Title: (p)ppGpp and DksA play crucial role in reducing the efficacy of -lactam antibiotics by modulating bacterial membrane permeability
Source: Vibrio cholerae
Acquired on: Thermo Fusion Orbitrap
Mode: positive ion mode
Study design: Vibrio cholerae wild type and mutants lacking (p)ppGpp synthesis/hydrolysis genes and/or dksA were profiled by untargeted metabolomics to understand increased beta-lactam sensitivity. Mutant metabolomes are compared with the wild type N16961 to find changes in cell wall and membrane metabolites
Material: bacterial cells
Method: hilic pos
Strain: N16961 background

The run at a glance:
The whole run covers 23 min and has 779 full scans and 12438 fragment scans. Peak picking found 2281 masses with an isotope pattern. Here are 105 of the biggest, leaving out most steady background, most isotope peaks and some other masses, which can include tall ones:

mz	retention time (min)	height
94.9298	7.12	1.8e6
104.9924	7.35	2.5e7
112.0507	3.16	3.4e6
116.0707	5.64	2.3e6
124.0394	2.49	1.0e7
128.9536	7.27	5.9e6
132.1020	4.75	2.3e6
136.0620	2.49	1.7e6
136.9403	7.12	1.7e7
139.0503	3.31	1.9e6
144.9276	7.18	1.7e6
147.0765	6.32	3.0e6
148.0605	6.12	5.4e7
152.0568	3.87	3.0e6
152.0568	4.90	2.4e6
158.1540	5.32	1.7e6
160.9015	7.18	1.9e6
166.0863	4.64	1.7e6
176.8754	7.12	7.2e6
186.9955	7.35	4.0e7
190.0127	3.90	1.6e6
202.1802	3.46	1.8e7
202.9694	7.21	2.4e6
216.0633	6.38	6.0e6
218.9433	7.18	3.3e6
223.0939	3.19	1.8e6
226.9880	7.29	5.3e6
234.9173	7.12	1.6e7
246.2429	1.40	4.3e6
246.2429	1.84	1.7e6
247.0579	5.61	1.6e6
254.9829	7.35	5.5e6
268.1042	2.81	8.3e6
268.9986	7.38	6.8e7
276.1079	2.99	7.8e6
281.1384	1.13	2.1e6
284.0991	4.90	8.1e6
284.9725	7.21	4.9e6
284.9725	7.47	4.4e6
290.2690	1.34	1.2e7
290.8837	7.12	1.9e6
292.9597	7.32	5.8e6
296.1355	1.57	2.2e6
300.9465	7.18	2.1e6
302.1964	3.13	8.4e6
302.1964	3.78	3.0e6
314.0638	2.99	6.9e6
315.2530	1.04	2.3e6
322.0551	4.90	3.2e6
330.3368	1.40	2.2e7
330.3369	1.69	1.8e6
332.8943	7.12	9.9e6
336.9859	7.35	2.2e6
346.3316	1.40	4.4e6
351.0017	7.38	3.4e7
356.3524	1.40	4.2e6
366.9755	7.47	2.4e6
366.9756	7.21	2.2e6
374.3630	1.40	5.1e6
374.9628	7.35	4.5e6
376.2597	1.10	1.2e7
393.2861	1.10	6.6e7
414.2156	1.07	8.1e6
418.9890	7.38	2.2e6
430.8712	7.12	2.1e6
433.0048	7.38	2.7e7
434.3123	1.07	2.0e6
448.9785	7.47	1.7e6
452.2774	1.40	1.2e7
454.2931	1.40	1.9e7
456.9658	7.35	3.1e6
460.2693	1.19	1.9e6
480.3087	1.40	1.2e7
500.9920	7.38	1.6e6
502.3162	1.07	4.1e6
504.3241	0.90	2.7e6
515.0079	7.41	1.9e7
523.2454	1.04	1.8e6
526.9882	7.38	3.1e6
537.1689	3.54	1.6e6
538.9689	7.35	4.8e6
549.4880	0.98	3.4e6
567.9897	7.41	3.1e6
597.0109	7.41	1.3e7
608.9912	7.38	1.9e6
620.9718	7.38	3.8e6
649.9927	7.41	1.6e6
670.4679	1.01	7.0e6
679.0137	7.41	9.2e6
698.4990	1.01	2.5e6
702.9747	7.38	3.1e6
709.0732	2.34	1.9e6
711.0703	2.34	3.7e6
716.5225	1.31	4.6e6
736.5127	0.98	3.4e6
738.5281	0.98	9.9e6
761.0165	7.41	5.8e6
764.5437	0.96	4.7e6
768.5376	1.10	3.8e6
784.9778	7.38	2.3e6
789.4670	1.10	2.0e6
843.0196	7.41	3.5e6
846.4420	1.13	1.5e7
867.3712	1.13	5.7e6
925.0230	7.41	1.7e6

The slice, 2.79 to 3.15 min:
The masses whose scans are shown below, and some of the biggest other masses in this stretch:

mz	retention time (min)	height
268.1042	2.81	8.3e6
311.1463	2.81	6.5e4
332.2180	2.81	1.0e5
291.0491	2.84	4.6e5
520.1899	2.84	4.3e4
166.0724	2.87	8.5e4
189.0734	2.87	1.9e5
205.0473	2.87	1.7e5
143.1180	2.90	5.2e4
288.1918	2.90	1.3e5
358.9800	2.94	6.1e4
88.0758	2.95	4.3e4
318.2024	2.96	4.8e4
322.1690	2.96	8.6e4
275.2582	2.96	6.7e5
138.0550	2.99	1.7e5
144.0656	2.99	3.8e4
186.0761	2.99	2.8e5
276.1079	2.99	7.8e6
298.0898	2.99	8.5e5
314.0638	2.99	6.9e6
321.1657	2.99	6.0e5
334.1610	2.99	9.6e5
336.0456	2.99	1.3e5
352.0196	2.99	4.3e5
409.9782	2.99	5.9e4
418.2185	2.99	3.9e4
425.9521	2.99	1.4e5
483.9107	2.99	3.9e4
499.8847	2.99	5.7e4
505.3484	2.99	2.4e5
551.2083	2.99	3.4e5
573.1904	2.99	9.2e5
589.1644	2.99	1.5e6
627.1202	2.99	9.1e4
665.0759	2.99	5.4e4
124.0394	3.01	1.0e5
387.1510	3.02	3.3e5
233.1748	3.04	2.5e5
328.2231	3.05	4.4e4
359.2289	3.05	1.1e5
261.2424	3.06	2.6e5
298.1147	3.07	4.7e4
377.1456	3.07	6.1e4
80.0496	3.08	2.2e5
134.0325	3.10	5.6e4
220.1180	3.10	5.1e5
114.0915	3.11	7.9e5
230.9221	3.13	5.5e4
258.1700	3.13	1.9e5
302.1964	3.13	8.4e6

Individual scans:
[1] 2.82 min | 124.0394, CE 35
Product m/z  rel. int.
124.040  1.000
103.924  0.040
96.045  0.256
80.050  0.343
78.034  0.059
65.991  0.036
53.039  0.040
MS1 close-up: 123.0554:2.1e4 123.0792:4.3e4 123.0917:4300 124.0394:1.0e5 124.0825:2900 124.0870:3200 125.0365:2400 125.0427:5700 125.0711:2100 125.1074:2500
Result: [M+H]+ of C6H5NO2; probably nicotinic acid, O=C(O)c1cccnc1 or a near isomer.
Chance of each structure for C6H5NO2 [M+H]+: nicotinic acid, O=C(O)c1cccnc1, p=0.47; Isonicotinic acid, O=C(O)c1ccncc1, p=0.07; 1,4-dihydrofuro[3,4-b]pyrrol-6-one, O=C1OCc2cc[nH]c21, p=0.03; not listed, p=0.43
Fragment ions: m/z 124.040 C6H6NO2+ (precursor); m/z 96.045 C5H6NO+ (CO lost); m/z 80.050 C5H6N+ (CO2 lost); m/z 78.034 C5H4N+ (CH2O2 lost); m/z 53.039 C4H5+ (C2HNO2 lost)

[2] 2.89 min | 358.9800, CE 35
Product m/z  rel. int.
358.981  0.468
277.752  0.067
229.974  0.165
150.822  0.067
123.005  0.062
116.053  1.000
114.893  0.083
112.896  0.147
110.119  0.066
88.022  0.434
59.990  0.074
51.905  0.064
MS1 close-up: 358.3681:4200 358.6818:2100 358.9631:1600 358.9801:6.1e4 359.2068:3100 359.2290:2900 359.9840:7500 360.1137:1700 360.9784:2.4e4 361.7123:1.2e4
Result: Reads as aluminium adduct ion (AlC15H8O7S+).

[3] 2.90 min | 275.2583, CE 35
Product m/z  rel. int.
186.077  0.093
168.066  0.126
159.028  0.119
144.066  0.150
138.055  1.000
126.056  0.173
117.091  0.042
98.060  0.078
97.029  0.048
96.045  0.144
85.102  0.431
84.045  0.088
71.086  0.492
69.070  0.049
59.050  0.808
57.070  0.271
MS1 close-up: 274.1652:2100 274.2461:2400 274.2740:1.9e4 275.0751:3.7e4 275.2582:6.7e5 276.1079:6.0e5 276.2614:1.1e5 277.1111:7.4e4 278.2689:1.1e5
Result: Ion C16H35O3+, likely [M+H]+ of C16H34O3; structure open.
Chance of each structure for C16H34O3 [M+H]+: 1-(1-decoxypropan-2-yloxy)propan-2-ol, CCCCCCCCCCOCC(C)OCC(C)O, p=0.34; 2-(2-decoxypropoxy)propan-1-ol, CCCCCCCCCCOC(C)COC(C)CO, p=0.06; not listed, p=0.60
Fragment ions: m/z 117.091 C6H13O2+; m/z 85.102 C6H13+; m/z 71.086 C5H11+; m/z 69.070 C5H9+; m/z 59.050 C3H7O+; m/z 57.070 C4H9+

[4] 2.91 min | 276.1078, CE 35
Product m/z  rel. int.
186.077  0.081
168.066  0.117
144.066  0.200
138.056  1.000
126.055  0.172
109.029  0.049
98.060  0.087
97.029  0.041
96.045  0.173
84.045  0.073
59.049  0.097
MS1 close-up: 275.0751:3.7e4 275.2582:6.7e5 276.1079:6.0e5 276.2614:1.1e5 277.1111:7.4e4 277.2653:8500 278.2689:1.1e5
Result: Ion formula C11H18NO7+; adduct and structure open.
Fragment ions: m/z 186.077 C8H12NO4+ (C3H6O3 lost); m/z 168.066 C8H10NO3+; m/z 144.066 C6H10NO3+; m/z 138.056 C7H8NO2+; m/z 126.055 C6H8NO2+; m/z 109.029 C6H5O2+; m/z 98.060 C5H8NO+; m/z 97.029 C5H5O2+; m/z 96.045 C5H6NO+; m/z 84.045 C4H6NO+; m/z 59.049 C3H7O+

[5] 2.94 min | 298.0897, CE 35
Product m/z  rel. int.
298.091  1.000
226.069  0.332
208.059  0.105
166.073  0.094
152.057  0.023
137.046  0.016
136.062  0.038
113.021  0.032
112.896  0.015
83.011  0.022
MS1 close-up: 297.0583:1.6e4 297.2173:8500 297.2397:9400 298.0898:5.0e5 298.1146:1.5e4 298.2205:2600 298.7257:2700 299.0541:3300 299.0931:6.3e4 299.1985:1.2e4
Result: Comes out with scan 4, and together they fit one molecule, C11H17NO7, as [M+H]+ there and [M+Na]+ here. So this ion is probably C11H17NNaO7+.
Chance of each structure for C11H17NO7 [M+Na]+: CC(O)=NC1C2OCC(O2)C(O)C1OC(C)C(=O)O, p=0.45; CC(=O)NC1C2COC(O2)C(O)C1OC(C)C(=O)O, p=0.09; not listed, p=0.46
Fragment ions: m/z 298.091 C11H17NNaO7+ (precursor); m/z 226.069 C8H13NNaO5+ (C3H4O2 lost); m/z 208.059 C8H11NNaO4+ (C3H6O3 lost); m/z 136.062 C4H10NO4+; m/z 113.021 C3H6NaO3+; m/z 83.011 C2H4NaO2+

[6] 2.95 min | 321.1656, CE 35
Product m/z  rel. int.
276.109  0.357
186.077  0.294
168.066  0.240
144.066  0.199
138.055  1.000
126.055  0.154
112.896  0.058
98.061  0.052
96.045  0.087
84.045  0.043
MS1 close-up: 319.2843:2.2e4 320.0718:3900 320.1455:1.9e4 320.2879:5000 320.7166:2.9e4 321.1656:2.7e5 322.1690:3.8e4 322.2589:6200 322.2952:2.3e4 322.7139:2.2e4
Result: Ion formula C13H25N2O7+; adduct and structure open. Class: Organooxygen compounds.
Fragment ions: m/z 276.109 C11H18NO7+ (C2H7N lost); m/z 186.077 C8H12NO4+; m/z 168.066 C8H10NO3+; m/z 144.066 C6H10NO3+; m/z 138.055 C7H8NO2+; m/z 126.055 C6H8NO2+; m/z 98.061 C5H8NO+; m/z 96.045 C5H6NO+; m/z 84.045 C4H6NO+

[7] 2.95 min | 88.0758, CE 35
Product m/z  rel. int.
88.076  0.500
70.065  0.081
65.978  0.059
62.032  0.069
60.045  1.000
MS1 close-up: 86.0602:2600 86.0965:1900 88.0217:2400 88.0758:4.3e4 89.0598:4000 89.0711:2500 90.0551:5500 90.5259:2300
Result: Ion C4H10NO+, likely [M+H]+ of C4H9NO; structure open.
Chance of each structure for C4H9NO [M+H]+: N-ethylacetamide, CCNC(C)=O, p=0.30; not listed, p=0.70
Fragment ions: m/z 88.076 C4H10NO+ (precursor); m/z 70.065 C4H8N+ (H2O lost); m/z 60.045 C2H6NO+ (C2H4 lost)

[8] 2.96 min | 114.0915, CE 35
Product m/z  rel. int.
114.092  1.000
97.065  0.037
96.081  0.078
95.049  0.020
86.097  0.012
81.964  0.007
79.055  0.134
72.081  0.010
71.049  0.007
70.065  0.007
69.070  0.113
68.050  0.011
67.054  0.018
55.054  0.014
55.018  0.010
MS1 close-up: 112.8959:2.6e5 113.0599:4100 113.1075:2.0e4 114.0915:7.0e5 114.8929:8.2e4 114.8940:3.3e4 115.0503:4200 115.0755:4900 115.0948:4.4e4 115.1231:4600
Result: Ion formula C6H12NO+; adduct and structure open.
Fragment ions: m/z 114.092 C6H12NO+ (precursor); m/z 97.065 C6H9O+ (NH3 lost); m/z 96.081 C6H10N+ (H2O lost); m/z 86.097 C5H12N+ (CO lost); m/z 79.055 C6H7+ (H2O + NH3 lost); m/z 72.081 C4H10N+ (C2H2O lost); m/z 71.049 C4H7O+ (C2H5N lost); m/z 70.065 C4H8N+ (C2H4O lost); m/z 69.070 C5H9+ (CH3NO lost); m/z 68.050 C4H6N+ (C2H6O lost); m/z 67.054 C5H7+ (CH5NO lost); m/z 55.054 C4H7+ (C2H5NO lost); m/z 55.018 C3H3O+ (C3H9N lost)

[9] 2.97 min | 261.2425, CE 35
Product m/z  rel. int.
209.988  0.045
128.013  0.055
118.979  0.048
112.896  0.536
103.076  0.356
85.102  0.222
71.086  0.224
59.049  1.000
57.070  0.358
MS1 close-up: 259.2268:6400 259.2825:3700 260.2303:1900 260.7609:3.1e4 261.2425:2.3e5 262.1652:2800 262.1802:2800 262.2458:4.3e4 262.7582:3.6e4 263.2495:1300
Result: Ion C15H33O3+, likely [M+H]+ of C15H32O3; structure open. Class: Organooxygen compounds.
Chance of each structure for C15H32O3 [M+H]+: 1-[2-(2-methoxyethoxy)ethoxy]decane, CCCCCCCCCCOCCOCCOC, p=0.45; not listed, p=0.55
Fragment ions: m/z 103.076 C5H11O2+; m/z 85.102 C6H13+; m/z 71.086 C5H11+; m/z 59.049 C3H7O+; m/z 57.070 C4H9+

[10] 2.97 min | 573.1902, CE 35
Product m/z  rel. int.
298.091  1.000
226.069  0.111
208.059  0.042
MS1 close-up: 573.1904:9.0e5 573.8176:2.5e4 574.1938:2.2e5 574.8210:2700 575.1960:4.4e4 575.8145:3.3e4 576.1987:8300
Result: Appears at about the same time as scan 5, and together they fit one molecule, C11H17NO7, as [M+Na]+ there and [2M+Na]+ here. That would make the ion C22H34N2NaO14+.
Fragment ions: m/z 298.091 C11H17NNaO7+; m/z 226.069 C8H13NNaO5+; m/z 208.059 C8H11NNaO4+

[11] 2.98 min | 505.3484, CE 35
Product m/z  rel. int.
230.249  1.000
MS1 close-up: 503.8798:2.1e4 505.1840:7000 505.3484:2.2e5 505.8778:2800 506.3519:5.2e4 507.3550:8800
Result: Formula candidates: C25H49N2O8+ 0.85.

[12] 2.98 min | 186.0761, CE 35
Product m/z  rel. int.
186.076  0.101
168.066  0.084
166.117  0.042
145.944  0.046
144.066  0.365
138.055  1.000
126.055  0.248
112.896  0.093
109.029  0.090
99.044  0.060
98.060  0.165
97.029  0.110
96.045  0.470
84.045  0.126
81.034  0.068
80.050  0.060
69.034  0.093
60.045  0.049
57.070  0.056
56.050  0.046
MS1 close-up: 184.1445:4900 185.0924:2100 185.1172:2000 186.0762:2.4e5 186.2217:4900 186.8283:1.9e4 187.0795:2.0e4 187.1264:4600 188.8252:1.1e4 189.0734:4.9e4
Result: Appears at about the same time as scan 6, whose fragments include this mass, so it may be a piece broken off in the ion source. From this scan alone: Ion formula C8H12NO4+; adduct and structure open.
Fragment ions: m/z 186.076 C8H12NO4+ (precursor); m/z 168.066 C8H10NO3+ (H2O lost); m/z 144.066 C6H10NO3+ (C2H2O lost); m/z 138.055 C7H8NO2+ (CH4O2 lost); m/z 126.055 C6H8NO2+ (C2H4O2 lost); m/z 109.029 C6H5O2+ (C2H7NO2 lost); m/z 99.044 C5H7O2+ (C3H5NO2 lost); m/z 98.060 C5H8NO+ (C3H4O3 lost); m/z 97.029 C5H5O2+ (C3H7NO2 lost); m/z 96.045 C5H6NO+ (C3H6O3 lost); m/z 84.045 C4H6NO+; m/z 81.034 C5H5O+; m/z 80.050 C5H6N+; m/z 69.034 C4H5O+; m/z 60.045 C2H6NO+; m/z 57.070 C4H9+; m/z 56.050 C3H6N+

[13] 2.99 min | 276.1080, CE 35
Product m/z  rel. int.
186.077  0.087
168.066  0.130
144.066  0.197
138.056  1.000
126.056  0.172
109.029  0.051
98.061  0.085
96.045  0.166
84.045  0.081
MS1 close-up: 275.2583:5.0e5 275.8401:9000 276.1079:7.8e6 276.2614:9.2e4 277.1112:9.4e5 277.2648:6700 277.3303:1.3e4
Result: Elutes with scan 5, and together they fit one molecule, C11H17NO7, as [M+Na]+ there and [M+H]+ here. The ion is then C11H18NO7+.
Fragment ions: m/z 186.077 C8H12NO4+ (C3H6O3 lost); m/z 168.066 C8H10NO3+; m/z 144.066 C6H10NO3+; m/z 138.056 C7H8NO2+; m/z 126.056 C6H8NO2+; m/z 109.029 C6H5O2+; m/z 98.061 C5H8NO+; m/z 96.045 C5H6NO+; m/z 84.045 C4H6NO+

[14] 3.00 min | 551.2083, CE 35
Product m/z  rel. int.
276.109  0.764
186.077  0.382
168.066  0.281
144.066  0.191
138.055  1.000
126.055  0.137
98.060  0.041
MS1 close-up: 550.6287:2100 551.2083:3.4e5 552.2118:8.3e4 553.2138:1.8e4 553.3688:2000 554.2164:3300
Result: Elutes with scan 5, and the two masses fit one molecule, C11H17NO7, as [M+Na]+ there and [2M+H]+ here. The ion is then C22H35N2O14+.
Fragment ions: m/z 276.109 C11H18NO7+; m/z 186.077 C8H12NO4+; m/z 168.066 C8H10NO3+; m/z 144.066 C6H10NO3+; m/z 138.055 C7H8NO2+; m/z 126.055 C6H8NO2+; m/z 98.060 C5H8NO+

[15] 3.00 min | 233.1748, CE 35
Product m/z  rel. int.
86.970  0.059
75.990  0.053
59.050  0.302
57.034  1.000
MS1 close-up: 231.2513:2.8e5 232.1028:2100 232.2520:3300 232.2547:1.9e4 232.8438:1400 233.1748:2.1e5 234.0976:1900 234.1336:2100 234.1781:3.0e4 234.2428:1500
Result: Ion formula C12H25O4+; adduct and structure open.
Chance of each structure: CC=COC(C)COCC(C)OCC(C)O as [M+H]+ (in silico), p=0.07; Tetrapropylene glycol, CC(O)COC(C)COC(C)COC(C)CO as [M+H-H2O]+, p=0.05; 3-[3-(3-prop-2-enoxypropoxy)propoxy]propan-1-ol, C=CCOCCCOCCCOCCCO as [M+H]+, p=0.04; not listed, p=0.84
Fragment ions: m/z 59.050 C3H7O+; m/z 57.034 C3H5O+

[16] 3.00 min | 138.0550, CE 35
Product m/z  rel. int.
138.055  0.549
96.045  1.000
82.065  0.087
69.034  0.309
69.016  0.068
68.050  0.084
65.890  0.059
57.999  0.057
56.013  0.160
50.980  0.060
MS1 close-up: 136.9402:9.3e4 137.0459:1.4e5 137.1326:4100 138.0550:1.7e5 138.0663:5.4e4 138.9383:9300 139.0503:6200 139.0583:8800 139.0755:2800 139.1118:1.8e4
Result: Appears at about the same time as scan 4, which has this ion among its fragments, so it may be a piece broken off in the ion source. Without that clue: Ion formula C7H8NO2+; adduct and structure open. May be an in-source fragment.
Fragment ions: m/z 138.055 C7H8NO2+ (precursor); m/z 96.045 C5H6NO+ (C2H2O lost); m/z 82.065 C5H8N+ (C2O2 lost); m/z 69.034 C4H5O+ (C3H3NO lost); m/z 68.050 C4H6N+ (C3H2O2 lost); m/z 56.013 C2H2NO+ (C5H6O lost)

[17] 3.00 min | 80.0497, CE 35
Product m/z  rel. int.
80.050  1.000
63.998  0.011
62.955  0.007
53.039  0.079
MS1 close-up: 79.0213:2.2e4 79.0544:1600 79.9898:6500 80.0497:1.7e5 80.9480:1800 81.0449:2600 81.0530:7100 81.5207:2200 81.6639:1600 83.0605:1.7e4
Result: Ion formula C5H6N+; adduct and structure open. May be an in-source fragment.
Fragment ions: m/z 80.050 C5H6N+ (precursor); m/z 53.039 C4H5+ (HCN lost)

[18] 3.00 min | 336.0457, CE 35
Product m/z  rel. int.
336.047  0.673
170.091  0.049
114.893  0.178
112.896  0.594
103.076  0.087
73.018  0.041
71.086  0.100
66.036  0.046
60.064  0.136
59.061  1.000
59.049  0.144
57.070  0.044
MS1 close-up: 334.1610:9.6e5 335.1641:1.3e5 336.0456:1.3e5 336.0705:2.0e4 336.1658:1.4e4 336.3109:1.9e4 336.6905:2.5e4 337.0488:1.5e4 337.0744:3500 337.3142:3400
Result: Best ion formula, uncertain: C11H16KNNaO7+. Another ion of the same compound would help confirm this. Much of the strong signal is not assigned to this ion.

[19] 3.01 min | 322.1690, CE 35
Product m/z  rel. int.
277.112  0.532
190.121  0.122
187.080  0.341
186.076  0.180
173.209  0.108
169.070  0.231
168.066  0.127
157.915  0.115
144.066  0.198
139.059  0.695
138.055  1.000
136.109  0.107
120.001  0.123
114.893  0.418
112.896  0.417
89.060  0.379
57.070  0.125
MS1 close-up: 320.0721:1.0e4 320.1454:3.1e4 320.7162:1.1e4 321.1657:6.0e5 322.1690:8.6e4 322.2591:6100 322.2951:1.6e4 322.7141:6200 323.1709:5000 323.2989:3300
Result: Ion formula C13H25N2O7+; adduct and structure open. What was isolated is the M+1 isotope of that ion.

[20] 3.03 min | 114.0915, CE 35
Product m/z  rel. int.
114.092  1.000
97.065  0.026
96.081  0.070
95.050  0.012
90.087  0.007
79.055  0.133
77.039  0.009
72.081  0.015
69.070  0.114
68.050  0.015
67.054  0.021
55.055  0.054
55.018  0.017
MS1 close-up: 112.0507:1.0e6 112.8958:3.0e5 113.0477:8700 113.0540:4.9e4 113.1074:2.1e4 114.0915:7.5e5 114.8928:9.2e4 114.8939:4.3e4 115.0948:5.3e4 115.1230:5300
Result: Ion formula C6H12NO+; adduct and structure open.
Fragment ions: m/z 114.092 C6H12NO+ (precursor); m/z 97.065 C6H9O+ (NH3 lost); m/z 96.081 C6H10N+ (H2O lost); m/z 79.055 C6H7+ (H2O + NH3 lost); m/z 72.081 C4H10N+ (C2H2O lost); m/z 69.070 C5H9+ (CH3NO lost); m/z 68.050 C4H6N+ (C2H6O lost); m/z 67.054 C5H7+ (CH5NO lost); m/z 55.055 C4H7+ (C2H5NO lost); m/z 55.018 C3H3O+ (C3H9N lost)

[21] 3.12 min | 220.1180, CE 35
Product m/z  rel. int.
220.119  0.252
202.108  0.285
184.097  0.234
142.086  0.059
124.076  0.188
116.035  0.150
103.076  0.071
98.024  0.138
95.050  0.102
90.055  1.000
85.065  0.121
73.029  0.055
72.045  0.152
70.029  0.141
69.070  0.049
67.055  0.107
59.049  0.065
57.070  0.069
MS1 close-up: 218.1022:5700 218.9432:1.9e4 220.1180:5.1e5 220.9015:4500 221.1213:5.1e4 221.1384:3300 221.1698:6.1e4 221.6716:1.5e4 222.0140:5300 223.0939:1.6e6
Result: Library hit: pantothenic acid; C9H17NO5; [M+H]+; CC(C)(CO)C(O)C(=O)NCCC(=O)O.
Fragment ions: m/z 220.119 C9H18NO5+ (precursor); m/z 202.108 C9H16NO4+ (H2O lost); m/z 184.097 C9H14NO3+ (2 H2O lost); m/z 142.086 C7H12NO2+ (C2H6O3 lost); m/z 124.076 C7H10NO+; m/z 116.035 C4H6NO3+; m/z 103.076 C5H11O2+; m/z 98.024 C4H4NO2+; m/z 95.050 C6H7O+; m/z 90.055 C3H8NO2+; m/z 85.065 C5H9O+; m/z 73.029 C3H5O2+; m/z 72.045 C3H6NO+; m/z 70.029 C3H4NO+; m/z 69.070 C5H9+; m/z 67.055 C5H7+; m/z 59.049 C3H7O+; m/z 57.070 C4H9+

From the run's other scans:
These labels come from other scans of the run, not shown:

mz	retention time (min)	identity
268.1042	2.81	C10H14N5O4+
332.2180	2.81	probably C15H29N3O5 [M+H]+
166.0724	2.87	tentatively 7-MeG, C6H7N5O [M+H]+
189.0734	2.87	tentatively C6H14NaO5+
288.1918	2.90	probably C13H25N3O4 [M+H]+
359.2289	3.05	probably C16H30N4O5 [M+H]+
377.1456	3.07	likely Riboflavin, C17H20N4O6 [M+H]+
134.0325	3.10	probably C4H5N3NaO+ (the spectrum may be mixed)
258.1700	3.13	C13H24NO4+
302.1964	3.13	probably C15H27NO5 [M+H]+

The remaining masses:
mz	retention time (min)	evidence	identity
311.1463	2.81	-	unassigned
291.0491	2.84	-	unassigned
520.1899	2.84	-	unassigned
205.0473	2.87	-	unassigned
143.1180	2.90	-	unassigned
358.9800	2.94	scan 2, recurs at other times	probably an aluminium adduct ion (perhaps background, or a peak's tail)
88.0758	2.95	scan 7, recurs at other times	probably C4H9NO [M+H]+ (perhaps background, or a peak's tail)
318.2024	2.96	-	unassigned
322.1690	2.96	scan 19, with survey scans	probably an isotope peak of 321.1657
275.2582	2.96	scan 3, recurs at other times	probably C16H34O3 [M+H]+ (perhaps background, or a peak's tail)
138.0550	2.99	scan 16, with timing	C7H8NO2+, probably an in-source fragment of the molecule that gives 321.1657 (C13H25N2O7+)
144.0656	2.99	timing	probably an in-source fragment of the molecule that gives 321.1657 (C13H25N2O7+)
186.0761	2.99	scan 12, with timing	C8H12NO4+, probably an in-source fragment of the molecule that gives 321.1657 (C13H25N2O7+)
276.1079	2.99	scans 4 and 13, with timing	probably [M+H]+ of the molecule that gives 298.0898 (C11H17NO7)
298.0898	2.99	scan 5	probably C11H17NO7 [M+Na]+
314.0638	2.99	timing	probably [M+K]+ of the molecule that gives 298.0898 (C11H17NO7)
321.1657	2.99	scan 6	C13H25N2O7+
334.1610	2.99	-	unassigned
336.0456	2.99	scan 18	tentatively C11H16KNNaO7+ (the spectrum may be mixed)
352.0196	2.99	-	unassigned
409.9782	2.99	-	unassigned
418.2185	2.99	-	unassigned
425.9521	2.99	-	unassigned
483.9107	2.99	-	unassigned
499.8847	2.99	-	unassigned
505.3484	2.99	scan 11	unassigned
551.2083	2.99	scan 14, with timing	probably [2M+H]+ of the molecule that gives 298.0898 (C11H17NO7)
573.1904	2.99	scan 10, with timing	probably [2M+Na]+ of the molecule that gives 298.0898 (C11H17NO7)
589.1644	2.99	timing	probably [2M+K]+ of the molecule that gives 298.0898 (C11H17NO7)
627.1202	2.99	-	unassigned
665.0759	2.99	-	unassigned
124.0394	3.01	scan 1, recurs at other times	likely nicotinic acid or an isomer, C6H5NO2 [M+H]+ (perhaps background, or a peak's tail)
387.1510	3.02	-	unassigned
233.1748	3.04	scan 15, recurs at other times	C12H25O4+ (perhaps background, or a peak's tail)
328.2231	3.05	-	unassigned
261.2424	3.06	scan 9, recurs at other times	probably C15H32O3 [M+H]+ (perhaps background, or a peak's tail)
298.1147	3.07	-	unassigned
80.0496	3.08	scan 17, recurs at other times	C5H6N+ (perhaps background, or a peak's tail)
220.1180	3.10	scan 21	putatively pantothenic acid, C9H17NO5 [M+H]+
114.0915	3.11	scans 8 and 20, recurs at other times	C6H12NO+ (perhaps background, or a peak's tail)
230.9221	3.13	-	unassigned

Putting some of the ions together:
- At 2.99 min, 6 masses probably come from one molecule, C11H17NO7: 298.0898 [M+Na]+, 276.1079 [M+H]+, 314.0638 [M+K]+, 551.2083 [2M+H]+, 573.1904 [2M+Na]+ and 589.1644 [2M+K]+.